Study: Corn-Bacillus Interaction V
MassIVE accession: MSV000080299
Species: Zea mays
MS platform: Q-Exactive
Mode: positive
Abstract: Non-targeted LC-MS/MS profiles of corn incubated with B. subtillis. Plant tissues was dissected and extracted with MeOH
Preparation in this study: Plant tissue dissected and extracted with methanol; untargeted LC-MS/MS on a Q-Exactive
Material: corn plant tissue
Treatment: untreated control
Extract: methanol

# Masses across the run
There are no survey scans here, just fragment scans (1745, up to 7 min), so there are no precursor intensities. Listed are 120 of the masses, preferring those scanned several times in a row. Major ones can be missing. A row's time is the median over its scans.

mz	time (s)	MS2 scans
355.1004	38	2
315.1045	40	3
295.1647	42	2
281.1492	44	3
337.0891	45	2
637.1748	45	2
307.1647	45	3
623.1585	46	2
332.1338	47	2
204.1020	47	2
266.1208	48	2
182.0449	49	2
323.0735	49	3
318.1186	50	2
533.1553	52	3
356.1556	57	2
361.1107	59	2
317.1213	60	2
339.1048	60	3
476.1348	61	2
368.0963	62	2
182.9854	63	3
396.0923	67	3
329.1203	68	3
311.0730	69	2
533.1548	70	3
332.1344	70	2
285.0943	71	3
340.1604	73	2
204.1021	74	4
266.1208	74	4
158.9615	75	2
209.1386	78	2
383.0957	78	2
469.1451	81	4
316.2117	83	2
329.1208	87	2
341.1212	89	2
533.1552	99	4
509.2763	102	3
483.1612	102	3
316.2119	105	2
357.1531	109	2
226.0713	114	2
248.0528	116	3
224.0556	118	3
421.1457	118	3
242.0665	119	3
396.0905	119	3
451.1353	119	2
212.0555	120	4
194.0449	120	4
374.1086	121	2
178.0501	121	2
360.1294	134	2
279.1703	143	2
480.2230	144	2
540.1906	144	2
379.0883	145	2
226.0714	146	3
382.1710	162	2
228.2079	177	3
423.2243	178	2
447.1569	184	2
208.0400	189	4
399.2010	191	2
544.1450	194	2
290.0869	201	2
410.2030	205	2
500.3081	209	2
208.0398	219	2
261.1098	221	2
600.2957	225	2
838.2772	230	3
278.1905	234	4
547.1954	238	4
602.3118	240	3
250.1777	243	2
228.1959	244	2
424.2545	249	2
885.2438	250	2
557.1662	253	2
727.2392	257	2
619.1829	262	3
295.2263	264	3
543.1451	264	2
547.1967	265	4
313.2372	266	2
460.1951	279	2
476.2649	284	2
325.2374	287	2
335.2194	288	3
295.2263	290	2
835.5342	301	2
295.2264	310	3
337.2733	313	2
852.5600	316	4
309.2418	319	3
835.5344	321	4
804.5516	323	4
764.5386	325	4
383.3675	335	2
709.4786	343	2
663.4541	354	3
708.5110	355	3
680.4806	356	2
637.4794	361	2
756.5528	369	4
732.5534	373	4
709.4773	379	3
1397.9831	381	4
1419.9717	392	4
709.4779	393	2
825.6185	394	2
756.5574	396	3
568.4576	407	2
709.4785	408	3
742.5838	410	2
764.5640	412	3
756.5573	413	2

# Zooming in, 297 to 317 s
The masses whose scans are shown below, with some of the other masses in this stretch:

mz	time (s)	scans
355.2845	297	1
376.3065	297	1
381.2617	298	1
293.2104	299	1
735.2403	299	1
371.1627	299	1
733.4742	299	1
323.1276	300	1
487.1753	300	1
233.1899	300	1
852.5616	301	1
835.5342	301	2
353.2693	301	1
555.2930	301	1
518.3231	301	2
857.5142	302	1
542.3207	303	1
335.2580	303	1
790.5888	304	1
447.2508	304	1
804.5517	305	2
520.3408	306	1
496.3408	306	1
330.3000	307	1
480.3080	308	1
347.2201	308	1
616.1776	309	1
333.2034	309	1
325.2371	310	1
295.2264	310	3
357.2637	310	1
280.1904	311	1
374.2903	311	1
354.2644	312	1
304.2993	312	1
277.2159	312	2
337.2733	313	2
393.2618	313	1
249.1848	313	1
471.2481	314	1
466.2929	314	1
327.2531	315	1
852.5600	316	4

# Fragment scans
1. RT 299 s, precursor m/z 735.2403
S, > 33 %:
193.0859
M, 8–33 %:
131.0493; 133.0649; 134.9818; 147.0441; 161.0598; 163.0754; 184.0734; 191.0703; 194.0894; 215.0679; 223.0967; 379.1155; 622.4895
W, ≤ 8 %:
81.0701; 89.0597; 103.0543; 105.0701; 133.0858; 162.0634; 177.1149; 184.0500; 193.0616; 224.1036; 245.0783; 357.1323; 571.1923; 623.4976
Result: Ion formula probably C40H40NaO12+.
Annotated peaks: 103.0543 = C8H7+; 105.0701 = C8H9+; 131.0493 = C9H7O+; 133.0649 = C9H9O+; 147.0441 = C9H7O2+; 161.0598 = C10H9O2+; 163.0754 = C10H11O2+; 191.0703 = C11H11O3+; 193.0859 = C11H13O3+; 215.0679 = C11H12NaO3+; 223.0967 = C12H15O4+; 245.0783 = C12H14NaO4+; 379.1155 = C20H20NaO6+; 571.1923 = C31H32NaO9+ (C9H8O3 lost)

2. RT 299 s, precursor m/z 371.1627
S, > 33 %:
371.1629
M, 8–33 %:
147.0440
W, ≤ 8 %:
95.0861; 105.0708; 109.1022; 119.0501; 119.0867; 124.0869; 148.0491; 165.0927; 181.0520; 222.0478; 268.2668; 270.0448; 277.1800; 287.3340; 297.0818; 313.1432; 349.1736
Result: Ion formula probably C20H28KO4+. This ion alone may not settle the call.
Annotated peaks: 95.0861 = C7H11+; 105.0708 = C8H9+; 119.0501 = C8H7O+; 147.0440 = C9H7O2+; 371.1629 = precursor

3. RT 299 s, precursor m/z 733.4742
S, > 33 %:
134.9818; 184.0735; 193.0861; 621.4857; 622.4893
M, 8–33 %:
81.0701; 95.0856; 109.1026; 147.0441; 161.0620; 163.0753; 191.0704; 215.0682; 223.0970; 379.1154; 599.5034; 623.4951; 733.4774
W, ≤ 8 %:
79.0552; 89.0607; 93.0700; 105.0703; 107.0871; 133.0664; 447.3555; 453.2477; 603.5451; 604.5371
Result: By mass alone: 105.0703 C8H9+, 95.0856 C7H11+, 93.0700 C7H9+, 81.0701 C6H9+. No formula scored well. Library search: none.

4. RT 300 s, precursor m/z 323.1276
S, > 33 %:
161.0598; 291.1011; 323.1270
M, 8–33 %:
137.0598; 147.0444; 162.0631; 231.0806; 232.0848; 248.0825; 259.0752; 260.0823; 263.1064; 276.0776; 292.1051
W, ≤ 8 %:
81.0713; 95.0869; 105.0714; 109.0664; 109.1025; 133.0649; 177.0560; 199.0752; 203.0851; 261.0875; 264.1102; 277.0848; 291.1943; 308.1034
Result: Ion formula C20H19O4+; adduct and structure open.
Annotated peaks: 133.0649 = C9H9O+ (C11H10O3 lost); 137.0598 = C8H9O2+ (C12H10O2 lost); 147.0444 = C9H7O2+ (C11H12O2 lost); 161.0598 = C10H9O2+ (C10H10O2 lost); 199.0752 = C13H11O2+ (C7H8O2 lost); 203.0851 = C16H11+ (C4H8O4 lost); 231.0806 = C17H11O+ (C3H8O3 lost); 259.0752 = C18H11O2+; 260.0823 = C18H12O2+•; 263.1064 = C18H15O2+ (C2H4O2 lost); 276.0776 = C18H12O3+•; 277.0848 = C18H13O3+ (C2H6O lost); 291.1011 = C19H15O3+ (CH4O lost); 323.1270 = precursor

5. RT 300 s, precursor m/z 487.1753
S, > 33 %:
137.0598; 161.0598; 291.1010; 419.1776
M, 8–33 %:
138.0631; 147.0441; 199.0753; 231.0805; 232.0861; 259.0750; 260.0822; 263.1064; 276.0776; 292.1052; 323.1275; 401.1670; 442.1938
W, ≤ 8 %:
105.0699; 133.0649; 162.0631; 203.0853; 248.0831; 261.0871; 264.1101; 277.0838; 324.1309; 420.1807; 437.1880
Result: Likely formula C29H26O7 ([M+H]+, ion C29H27O7+).
Annotated peaks: 105.0699 = C8H9+; 133.0649 = C9H9O+; 137.0598 = C8H9O2+; 147.0441 = C9H7O2+; 161.0598 = C10H9O2+; 199.0753 = C13H11O2+; 203.0853 = C16H11+; 231.0805 = C17H11O+; 259.0750 = C18H11O2+; 260.0822 = C18H12O2+•; 263.1064 = C18H15O2+; 276.0776 = C18H12O3+•; 291.1010 = C19H15O3+ (C10H12O4 lost); 323.1275 = C20H19O4+ (C9H8O3 lost)

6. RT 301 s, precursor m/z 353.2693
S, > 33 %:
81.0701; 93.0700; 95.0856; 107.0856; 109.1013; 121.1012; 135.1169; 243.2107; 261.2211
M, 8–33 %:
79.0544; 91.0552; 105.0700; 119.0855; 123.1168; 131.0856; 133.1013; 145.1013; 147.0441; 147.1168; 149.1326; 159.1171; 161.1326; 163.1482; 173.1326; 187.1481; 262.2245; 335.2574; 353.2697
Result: Ion formula C21H37O4+; adduct and structure open. Likely class: Fatty Acyls.
Annotated peaks: 79.0544 = C6H7+; 81.0701 = C6H9+; 91.0552 = C7H7+; 93.0700 = C7H9+; 95.0856 = C7H11+; 105.0700 = C8H9+; 107.0856 = C8H11+; 109.1013 = C8H13+; 119.0855 = C9H11+; 121.1012 = C9H13+; 123.1168 = C9H15+; 131.0856 = C10H11+; 133.1013 = C10H13+; 135.1169 = C10H15+; 145.1013 = C11H13+; 147.0441 = C9H7O2+; 147.1168 = C11H15+; 149.1326 = C11H17+; 159.1171 = C12H15+; 161.1326 = C12H17+ (C9H20O4 lost); 163.1482 = C12H19+ (C9H18O4 lost); 173.1326 = C13H17+; 187.1481 = C14H19+; 243.2107 = C18H27+; 261.2211 = C18H29O+ (C3H8O3 lost); 335.2574 = C21H35O3+ (H2O lost); 353.2697 = precursor

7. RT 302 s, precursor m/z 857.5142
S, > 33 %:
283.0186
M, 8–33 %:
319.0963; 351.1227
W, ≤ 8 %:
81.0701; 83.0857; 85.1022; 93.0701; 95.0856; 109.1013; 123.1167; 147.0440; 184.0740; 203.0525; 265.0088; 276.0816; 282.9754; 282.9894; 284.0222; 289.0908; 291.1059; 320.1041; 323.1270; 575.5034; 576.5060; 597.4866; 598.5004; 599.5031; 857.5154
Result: Likely formula C43H79O13P ([M+Na]+, ion C43H79NaO13P+). Likely class: Glycerophospholipids.
Annotated peaks: 81.0701 = C6H9+; 95.0856 = C7H11+; 147.0440 = C9H7O2+; 203.0525 = C6H12NaO6+; 283.0186 = C6H13NaO9P+; 319.0963 = C20H15O4+; 351.1227 = C21H19O5+; 857.5154 = precursor

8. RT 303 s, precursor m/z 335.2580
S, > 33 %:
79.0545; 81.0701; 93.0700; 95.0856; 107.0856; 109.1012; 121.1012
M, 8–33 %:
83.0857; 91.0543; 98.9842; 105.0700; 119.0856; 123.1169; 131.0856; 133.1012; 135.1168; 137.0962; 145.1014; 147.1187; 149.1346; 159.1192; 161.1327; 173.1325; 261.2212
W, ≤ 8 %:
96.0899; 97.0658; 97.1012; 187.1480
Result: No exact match. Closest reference: FA 20:3 ([M+H]+ 307.2632), shifted by +27.9949 (+CO). That gives C21H34O3 ([M+H]+). The link is tentative.
Annotated peaks: 79.0545 = C6H7+; 81.0701 = C6H9+; 83.0857 = C6H11+; 91.0543 = C7H7+; 93.0700 = C7H9+; 95.0856 = C7H11+; 97.0658 = C6H9O+; 97.1012 = C7H13+; 105.0700 = C8H9+; 107.0856 = C8H11+; 109.1012 = C8H13+; 119.0856 = C9H11+; 121.1012 = C9H13+; 123.1169 = C9H15+; 131.0856 = C10H11+; 133.1012 = C10H13+; 135.1168 = C10H15+; 137.0962 = C9H13O+ (C12H22O2 lost); 145.1014 = C11H13+ (C10H22O3 lost); 161.1327 = C12H17+ (C9H18O3 lost); 173.1325 = C13H17+ (C8H18O3 lost); 187.1480 = C14H19+ (C7H16O3 lost); 261.2212 = C18H29O+ (C3H6O2 lost)

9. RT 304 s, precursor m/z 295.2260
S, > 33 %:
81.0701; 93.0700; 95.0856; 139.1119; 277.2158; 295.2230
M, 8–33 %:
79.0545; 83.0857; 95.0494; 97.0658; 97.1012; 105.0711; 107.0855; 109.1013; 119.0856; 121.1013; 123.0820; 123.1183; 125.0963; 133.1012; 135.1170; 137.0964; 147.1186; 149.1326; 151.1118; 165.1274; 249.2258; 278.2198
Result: Tentative: FA 18:3;O (C18H30O3, [M+H]+). (fatty acid).
Annotated peaks: 79.0545 = C6H7+; 81.0701 = C6H9+; 83.0857 = C6H11+; 93.0700 = C7H9+; 95.0494 = C6H7O+; 95.0856 = C7H11+; 97.0658 = C6H9O+ (C12H22O2 lost); 97.1012 = C7H13+ (C11H18O3 lost); 107.0855 = C8H11+ (C10H20O3 lost); 109.1013 = C8H13+ (C10H18O3 lost); 119.0856 = C9H11+ (C9H20O3 lost); 121.1013 = C9H13+ (C9H18O3 lost); 125.0963 = C8H13O+ (C10H18O2 lost); 133.1012 = C10H13+ (C8H18O3 lost); 135.1170 = C10H15+ (C8H16O3 lost); 137.0964 = C9H13O+ (C9H18O2 lost); 149.1326 = C11H17+ (C7H14O3 lost); 151.1118 = C10H15O+ (C8H16O2 lost); 165.1274 = C11H17O+ (C7H14O2 lost); 277.2158 = C18H29O2+ (H2O lost)

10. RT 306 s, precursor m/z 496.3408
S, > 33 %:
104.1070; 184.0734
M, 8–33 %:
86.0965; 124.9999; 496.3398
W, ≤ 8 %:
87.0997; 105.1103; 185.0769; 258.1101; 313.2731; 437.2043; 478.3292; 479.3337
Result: LPC 16:0, C24H50NO7P, [M+H]+; lysophosphatidylcholine by its class-specific fragments.
Annotated peaks: 86.0965 = C5H12N+; 104.1070 = C5H14NO+; 124.9999 = C2H6O4P+; 184.0734 = C5H15NO4P+; 478.3292 = C24H49NO6P+ (H2O lost); 496.3398 = precursor

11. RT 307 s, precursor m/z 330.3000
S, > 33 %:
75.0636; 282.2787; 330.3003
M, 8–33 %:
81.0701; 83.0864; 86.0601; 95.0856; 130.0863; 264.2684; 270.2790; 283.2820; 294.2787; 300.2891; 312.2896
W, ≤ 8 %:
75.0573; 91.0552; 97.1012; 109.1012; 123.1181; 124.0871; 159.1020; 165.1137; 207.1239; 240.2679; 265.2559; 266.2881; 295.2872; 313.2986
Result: Ion formula C19H40NO3+; adduct and structure open.
Annotated peaks: 81.0701 = C6H9+; 83.0864 = C6H11+; 86.0601 = C4H8NO+; 91.0552 = C7H7+; 95.0856 = C7H11+; 97.1012 = C7H13+; 109.1012 = C8H13+; 130.0863 = C6H12NO2+; 159.1020 = C8H15O3+ (C11H25N lost); 240.2679 = C16H34N+ (C3H6O3 lost); 264.2684 = C18H34N+; 270.2790 = C17H36NO+ (C2H4O2 lost); 282.2787 = C18H36NO+ (CH4O2 lost); 294.2787 = C19H36NO+ (2 H2O lost); 300.2891 = C18H38NO2+ (CH2O lost); 312.2896 = C19H38NO2+ (H2O lost); 330.3003 = precursor

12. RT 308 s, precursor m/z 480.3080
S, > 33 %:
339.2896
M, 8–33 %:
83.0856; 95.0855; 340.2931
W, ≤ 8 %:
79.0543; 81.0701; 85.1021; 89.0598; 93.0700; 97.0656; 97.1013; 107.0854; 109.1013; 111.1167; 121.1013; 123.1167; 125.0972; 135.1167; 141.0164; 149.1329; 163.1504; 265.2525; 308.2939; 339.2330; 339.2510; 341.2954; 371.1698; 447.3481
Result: LPE 18:1, C23H46NO7P, [M+H]+; lysophosphatidylethanolamine by its class-specific fragments. The chain is known only by its carbons and double bonds.
Annotated peaks: 81.0701 = C6H9+; 83.0856 = C6H11+; 95.0855 = C7H11+; 97.1013 = C7H13+; 109.1013 = C8H13+; 121.1013 = C9H13+; 135.1167 = C10H15+; 339.2896 = C21H39O3+ (C2H8NO4P lost)

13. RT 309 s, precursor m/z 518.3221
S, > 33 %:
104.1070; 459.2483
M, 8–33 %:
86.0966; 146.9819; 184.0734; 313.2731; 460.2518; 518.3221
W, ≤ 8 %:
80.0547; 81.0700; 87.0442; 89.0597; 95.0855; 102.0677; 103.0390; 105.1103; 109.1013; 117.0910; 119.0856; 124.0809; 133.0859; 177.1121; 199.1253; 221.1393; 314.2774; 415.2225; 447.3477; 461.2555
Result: Comes out with scan 10, and together they fit one molecule, C24H50NO7P, as [M+H]+ there and [M+Na]+ here. C24H50NO7P, seen as [M+Na]+: LPC 16:0. (lysophosphatidylcholine).
Annotated peaks: 86.0966 = C5H12N+; 95.0855 = C7H11+; 104.1070 = C5H14NO+; 146.9819 = C2H5NaO4P+; 313.2731 = C19H37O3+; 415.2225 = C19H37NaO6P+ (C5H13NO lost); 459.2483 = C21H41NaO7P+ (C3H9N lost); 518.3221 = precursor

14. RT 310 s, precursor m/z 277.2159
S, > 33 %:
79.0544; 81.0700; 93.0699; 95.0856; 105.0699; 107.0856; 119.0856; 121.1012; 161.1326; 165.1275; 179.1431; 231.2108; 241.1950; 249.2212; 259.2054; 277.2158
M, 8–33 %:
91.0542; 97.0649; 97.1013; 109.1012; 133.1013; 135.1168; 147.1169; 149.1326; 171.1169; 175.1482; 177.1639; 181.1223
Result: Comes out with scan 9, and the two masses fit one molecule, C18H30O3, as [M+H]+ there and [M+H-H2O]+ here. So this ion is probably C18H29O2+.
Annotated peaks: 79.0544 = C6H7+ (C12H22O2 lost); 81.0700 = C6H9+ (C12H20O2 lost); 91.0542 = C7H7+ (C11H22O2 lost); 93.0699 = C7H9+ (C11H20O2 lost); 95.0856 = C7H11+ (C11H18O2 lost); 97.0649 = C6H9O+ (C12H20O lost); 97.1013 = C7H13+ (C11H16O2 lost); 105.0699 = C8H9+ (C10H20O2 lost); 107.0856 = C8H11+ (C10H18O2 lost); 109.1012 = C8H13+ (C10H16O2 lost); 119.0856 = C9H11+ (C9H18O2 lost); 121.1012 = C9H13+ (C9H16O2 lost); 133.1013 = C10H13+ (C8H16O2 lost); 135.1168 = C10H15+ (C8H14O2 lost); 147.1169 = C11H15+ (C7H14O2 lost); 149.1326 = C11H17+ (C7H12O2 lost); 161.1326 = C12H17+ (C6H12O2 lost); 165.1275 = C11H17O+ (C7H12O lost); 175.1482 = C13H19+ (C5H10O2 lost); 177.1639 = C13H21+ (C5H8O2 lost); 179.1431 = C12H19O+ (C6H10O lost); 181.1223 = C11H17O2+ (C7H12 lost); 231.2108 = C17H27+ (CH2O2 lost); 241.1950 = C18H25+ (2 H2O lost); 249.2212 = C17H29O+ (CO lost); 259.2054 = C18H27O+ (H2O lost); 277.2158 = precursor

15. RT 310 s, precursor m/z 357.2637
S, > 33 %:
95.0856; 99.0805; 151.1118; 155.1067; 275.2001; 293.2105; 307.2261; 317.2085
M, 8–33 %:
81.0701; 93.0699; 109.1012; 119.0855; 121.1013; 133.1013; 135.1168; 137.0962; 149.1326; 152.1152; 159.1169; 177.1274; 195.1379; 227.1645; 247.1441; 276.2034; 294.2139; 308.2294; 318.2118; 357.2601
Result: Likely formula C20H36O5 ([M+H]+, ion C20H37O5+).
Annotated peaks: 81.0701 = C6H9+; 93.0699 = C7H9+; 95.0856 = C7H11+; 99.0805 = C6H11O+; 109.1012 = C8H13+; 119.0855 = C9H11+; 121.1013 = C9H13+; 133.1013 = C10H13+; 135.1168 = C10H15+; 137.0962 = C9H13O+; 149.1326 = C11H17+; 151.1118 = C10H15O+; 155.1067 = C9H15O2+; 159.1169 = C12H15+; 177.1274 = C12H17O+; 195.1379 = C12H19O2+ (C8H18O3 lost); 227.1645 = C13H23O3+ (C7H14O2 lost); 275.2001 = C18H27O2+; 293.2105 = C18H29O3+; 307.2261 = C19H31O3+; 357.2601 = precursor

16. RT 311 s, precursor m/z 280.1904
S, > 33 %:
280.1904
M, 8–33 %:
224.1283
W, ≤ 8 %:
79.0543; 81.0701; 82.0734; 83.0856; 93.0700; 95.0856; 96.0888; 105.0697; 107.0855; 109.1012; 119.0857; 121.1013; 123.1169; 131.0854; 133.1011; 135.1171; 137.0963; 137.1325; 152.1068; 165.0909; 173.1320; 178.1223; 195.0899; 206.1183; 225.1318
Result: Ion formula C16H26NO3+; adduct and structure open.
Annotated peaks: 81.0701 = C6H9+ (C10H17NO3 lost); 95.0856 = C7H11+ (C9H15NO3 lost); 109.1012 = C8H13+ (C8H13NO3 lost); 123.1169 = C9H15+ (C7H11NO3 lost); 165.0909 = C10H13O2+ (C6H13NO lost); 224.1283 = C12H18NO3+ (C4H8 lost); 280.1904 = precursor

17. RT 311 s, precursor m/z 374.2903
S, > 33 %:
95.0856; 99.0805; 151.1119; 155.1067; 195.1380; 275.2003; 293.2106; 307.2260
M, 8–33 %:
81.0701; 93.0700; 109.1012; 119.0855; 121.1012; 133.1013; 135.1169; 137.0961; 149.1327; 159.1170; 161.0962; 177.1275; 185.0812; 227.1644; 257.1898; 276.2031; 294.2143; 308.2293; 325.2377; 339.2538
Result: Comes out with scan 15, and together they fit one molecule, C20H36O5, as [M+H]+ there and [M+NH4]+ here. So this ion is probably C20H40NO5+.
Annotated peaks: 81.0701 = C6H9+; 93.0700 = C7H9+; 95.0856 = C7H11+; 99.0805 = C6H11O+; 109.1012 = C8H13+; 119.0855 = C9H11+; 121.1012 = C9H13+; 133.1013 = C10H13+; 135.1169 = C10H15+; 137.0961 = C9H13O+; 149.1327 = C11H17+; 151.1119 = C10H15O+; 155.1067 = C9H15O2+; 159.1170 = C12H15+; 161.0962 = C11H13O+; 177.1275 = C12H17O+; 185.0812 = C9H13O4+; 195.1380 = C12H19O2+; 227.1644 = C13H23O3+ (C7H17NO2 lost); 257.1898 = C18H25O+; 275.2003 = C18H27O2+; 293.2106 = C18H29O3+; 307.2260 = C19H31O3+; 325.2377 = C19H33O4+; 339.2538 = C20H35O4+ (H2O + NH3 lost)

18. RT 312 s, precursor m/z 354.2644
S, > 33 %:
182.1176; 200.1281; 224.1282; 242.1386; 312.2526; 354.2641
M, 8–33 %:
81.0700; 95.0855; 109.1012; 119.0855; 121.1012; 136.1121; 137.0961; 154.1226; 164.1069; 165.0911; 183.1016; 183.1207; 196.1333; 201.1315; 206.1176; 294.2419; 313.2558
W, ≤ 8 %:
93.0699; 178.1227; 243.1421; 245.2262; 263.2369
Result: Ion formula C20H36NO4+; adduct and structure open.
Annotated peaks: 81.0700 = C6H9+; 93.0699 = C7H9+; 95.0855 = C7H11+; 109.1012 = C8H13+; 119.0855 = C9H11+; 121.1012 = C9H13+; 136.1121 = C9H14N+; 137.0961 = C9H13O+; 154.1226 = C9H16NO+; 164.1069 = C10H14NO+ (C10H22O3 lost); 165.0911 = C10H13O2+ (C10H23NO2 lost); 178.1227 = C11H16NO+ (C9H20O3 lost); 182.1176 = C10H16NO2+ (C10H20O2 lost); 183.1016 = C10H15O3+ (C10H21NO lost); 196.1333 = C11H18NO2+ (C9H18O2 lost); 200.1281 = C10H18NO3+ (C10H18O lost); 224.1282 = C12H18NO3+ (C8H18O lost); 242.1386 = C12H20NO4+ (C8H16 lost); 245.2262 = C18H29+ (C2H7NO4 lost); 263.2369 = C18H31O+ (C2H5NO3 lost); 294.2419 = C18H32NO2+ (C2H4O2 lost); 312.2526 = C18H34NO3+ (C2H2O lost); 354.2641 = precursor

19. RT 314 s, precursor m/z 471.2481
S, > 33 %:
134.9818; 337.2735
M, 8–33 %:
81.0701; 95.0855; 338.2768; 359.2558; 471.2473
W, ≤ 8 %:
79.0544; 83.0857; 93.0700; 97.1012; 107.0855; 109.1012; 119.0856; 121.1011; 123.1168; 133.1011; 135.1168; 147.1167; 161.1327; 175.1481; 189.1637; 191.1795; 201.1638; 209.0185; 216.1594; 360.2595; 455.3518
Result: Likely formula C22H41O7P ([M+Na]+, ion C22H41NaO7P+). Likely class: Glycerophospholipids.
Structure candidates for C22H41O7P [M+Na]+, most likely first: CCCCCC=CCC=CCCCCCCCC(=O)OCC(O)COP(=O)(O)OC, p=0.43; CCCCCC=CCC=CCCCCCCCC(=O)OC(CO)COP(=O)(O)OC (in silico), p=0.06; something else, p=0.51
Annotated peaks: 81.0701 = C6H9+; 83.0857 = C6H11+; 95.0855 = C7H11+; 109.1012 = C8H13+; 134.9818 = CH5NaO4P+; 191.1795 = C14H23+; 337.2735 = C21H37O3+ (CH4NaO4P lost); 359.2558 = C21H36NaO3+ (CH5O4P lost); 471.2473 = precursor

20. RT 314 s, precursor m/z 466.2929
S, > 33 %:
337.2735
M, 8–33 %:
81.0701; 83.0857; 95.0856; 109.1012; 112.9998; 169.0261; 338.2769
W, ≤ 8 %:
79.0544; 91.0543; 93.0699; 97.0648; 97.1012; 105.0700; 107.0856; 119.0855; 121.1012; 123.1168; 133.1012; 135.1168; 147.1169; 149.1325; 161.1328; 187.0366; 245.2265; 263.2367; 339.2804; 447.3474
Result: Comes out with scan 19, and together they fit one molecule, C22H41O7P, as [M+Na]+ there and [M+NH4]+ here. Tentatively CCCCCC=CCC=CCCCCCCCC(=O)OCC(O)COP(=O)(O)OC or a related isomer (C22H41O7P, [M+NH4]+). Likely class: Glycerophospholipids.
Annotated peaks: 81.0701 = C6H9+; 83.0857 = C6H11+; 93.0699 = C7H9+; 95.0856 = C7H11+; 97.1012 = C7H13+; 107.0856 = C8H11+; 109.1012 = C8H13+; 112.9998 = CH6O4P+; 121.1012 = C9H13+; 123.1168 = C9H15+; 133.1012 = C10H13+; 169.0261 = C4H10O5P+; 263.2367 = C18H31O+; 337.2735 = C21H37O3+

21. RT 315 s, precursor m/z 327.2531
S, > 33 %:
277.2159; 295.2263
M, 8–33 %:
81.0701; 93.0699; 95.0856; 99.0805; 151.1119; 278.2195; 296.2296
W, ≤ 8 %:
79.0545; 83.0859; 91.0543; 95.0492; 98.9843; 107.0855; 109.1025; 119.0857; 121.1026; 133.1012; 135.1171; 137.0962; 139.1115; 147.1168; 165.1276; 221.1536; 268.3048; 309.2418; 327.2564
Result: Likely formula C19H34O4 ([M+H]+, ion C19H35O4+). Likely class: Fatty Acyls.
Structure candidates for C19H34O4 [M+H]+, most likely first: methyl 9,12-dioxooctadecanoate, CCCCCCC(=O)CCC(=O)CCCCCCCC(=O)OC, p=0.22; methyl 8,11-dioxooctadecanoate, CCCCCCCC(=O)CCC(=O)CCCCCCC(=O)OC, p=0.03; something else, p=0.75
Annotated peaks: 79.0545 = C6H7+; 81.0701 = C6H9+; 93.0699 = C7H9+; 95.0492 = C6H7O+; 95.0856 = C7H11+; 99.0805 = C6H11O+; 107.0855 = C8H11+; 119.0857 = C9H11+; 133.1012 = C10H13+; 135.1171 = C10H15+ (C9H20O4 lost); 137.0962 = C9H13O+ (C10H22O3 lost); 151.1119 = C10H15O+ (C9H20O3 lost); 165.1276 = C11H17O+ (C8H18O3 lost); 277.2159 = C18H29O2+; 295.2263 = C18H31O3+ (CH4O lost); 309.2418 = C19H33O3+ (H2O lost); 327.2564 = precursor

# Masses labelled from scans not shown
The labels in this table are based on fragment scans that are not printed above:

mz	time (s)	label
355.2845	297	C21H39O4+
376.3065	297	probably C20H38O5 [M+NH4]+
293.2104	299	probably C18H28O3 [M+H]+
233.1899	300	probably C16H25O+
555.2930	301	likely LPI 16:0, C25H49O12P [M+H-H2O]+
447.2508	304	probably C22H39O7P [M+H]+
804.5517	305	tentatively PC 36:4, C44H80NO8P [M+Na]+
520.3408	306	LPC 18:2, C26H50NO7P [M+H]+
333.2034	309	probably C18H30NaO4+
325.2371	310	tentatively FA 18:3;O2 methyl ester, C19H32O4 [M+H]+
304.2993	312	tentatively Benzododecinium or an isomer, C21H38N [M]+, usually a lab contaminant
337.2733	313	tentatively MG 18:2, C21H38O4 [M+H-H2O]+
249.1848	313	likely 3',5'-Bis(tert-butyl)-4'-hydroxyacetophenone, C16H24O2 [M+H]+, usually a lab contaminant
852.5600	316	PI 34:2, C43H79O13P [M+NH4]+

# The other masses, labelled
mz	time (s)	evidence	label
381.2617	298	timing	probably [M+Na]+ of the molecule that gives 376.3065 (C20H38O5)
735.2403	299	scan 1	tentatively C40H40NaO12+
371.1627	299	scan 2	tentatively C20H28KO4+
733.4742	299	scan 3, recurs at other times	unassigned (perhaps background, or a peak's tail)
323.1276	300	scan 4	C20H19O4+
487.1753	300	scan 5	probably C29H26O7 [M+H]+
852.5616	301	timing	probably [M+NH4]+ of the molecule that gives 857.5142 (C43H79O13P)
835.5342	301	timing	probably [M+H]+ of the molecule that gives 857.5142 (C43H79O13P)
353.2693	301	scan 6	C21H37O4+
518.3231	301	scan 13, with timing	probably [M+Na]+ of the molecule that gives 496.3408 (LPC 16:0)
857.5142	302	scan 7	probably C43H79O13P [M+Na]+
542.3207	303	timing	probably [M+Na]+ of the molecule that gives 520.3408 (LPC 18:2)
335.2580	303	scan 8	probably C21H34O3 [M+H]+
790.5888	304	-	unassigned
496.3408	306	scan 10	LPC 16:0, C24H50NO7P [M+H]+
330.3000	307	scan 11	C19H40NO3+
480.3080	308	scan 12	LPE 18:1, C23H46NO7P [M+H]+
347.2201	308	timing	probably [M+Na]+ of the molecule that gives 325.2371 (tentatively FA 18:3;O2 methyl ester)
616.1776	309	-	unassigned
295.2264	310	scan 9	tentatively FA 18:3;O or an isomer, C18H30O3 [M+H]+
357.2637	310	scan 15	probably C20H36O5 [M+H]+
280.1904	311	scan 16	C16H26NO3+
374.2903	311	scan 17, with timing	probably [M+NH4]+ of the molecule that gives 357.2637 (C20H36O5)
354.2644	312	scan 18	C20H36NO4+
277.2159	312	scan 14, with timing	probably [M+H-H2O]+ of the molecule that gives 295.2264 (tentatively FA 18:3;O or an isomer)
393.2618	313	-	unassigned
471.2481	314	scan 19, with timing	probably [M+Na]+ of the molecule that gives 466.2929 (tentatively CCCCCC=CCC=CCCCCCCCC(=O)OCC(O)COP(=O)(O)OC or an isomer)
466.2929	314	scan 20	tentatively CCCCCC=CCC=CCCCCCCCC(=O)OCC(O)COP(=O)(O)OC or an isomer, C22H41O7P [M+NH4]+
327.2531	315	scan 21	probably C19H34O4 [M+H]+

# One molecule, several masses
- At 297 s, 2 masses probably come from one molecule, C20H38O5: 376.3065 [M+NH4]+ and 381.2617 [M+Na]+.
- At 302 s, 3 masses probably come from one molecule, C43H79O13P: 857.5142 [M+Na]+, 835.5342 [M+H]+ and 852.5616 [M+NH4]+.
- At 306 s, 2 masses probably come from one molecule, LPC 18:2 (C26H50NO7P): 520.3408 [M+H]+ and 542.3207 [M+Na]+.
- At 306 s, 2 masses probably come from one molecule, LPC 16:0 (C24H50NO7P): 496.3408 [M+H]+ and 518.3231 [M+Na]+.
- At 310 s, 2 masses probably come from one molecule, tentatively FA 18:3;O2 methyl ester (C19H32O4): 325.2371 [M+H]+ and 347.2201 [M+Na]+.
- At 310 s, 2 masses probably come from one molecule, tentatively FA 18:3;O or an isomer (C18H30O3): 295.2264 [M+H]+ and 277.2159 [M+H-H2O]+.
- At 310 s, 2 masses probably come from one molecule, C20H36O5: 357.2637 [M+H]+ and 374.2903 [M+NH4]+.
- At 314 s, 2 masses probably come from one molecule, tentatively CCCCCC=CCC=CCCCCCCCC(=O)OCC(O)COP(=O)(O)OC or an isomer (C22H41O7P): 466.2929 [M+NH4]+ and 471.2481 [M+Na]+.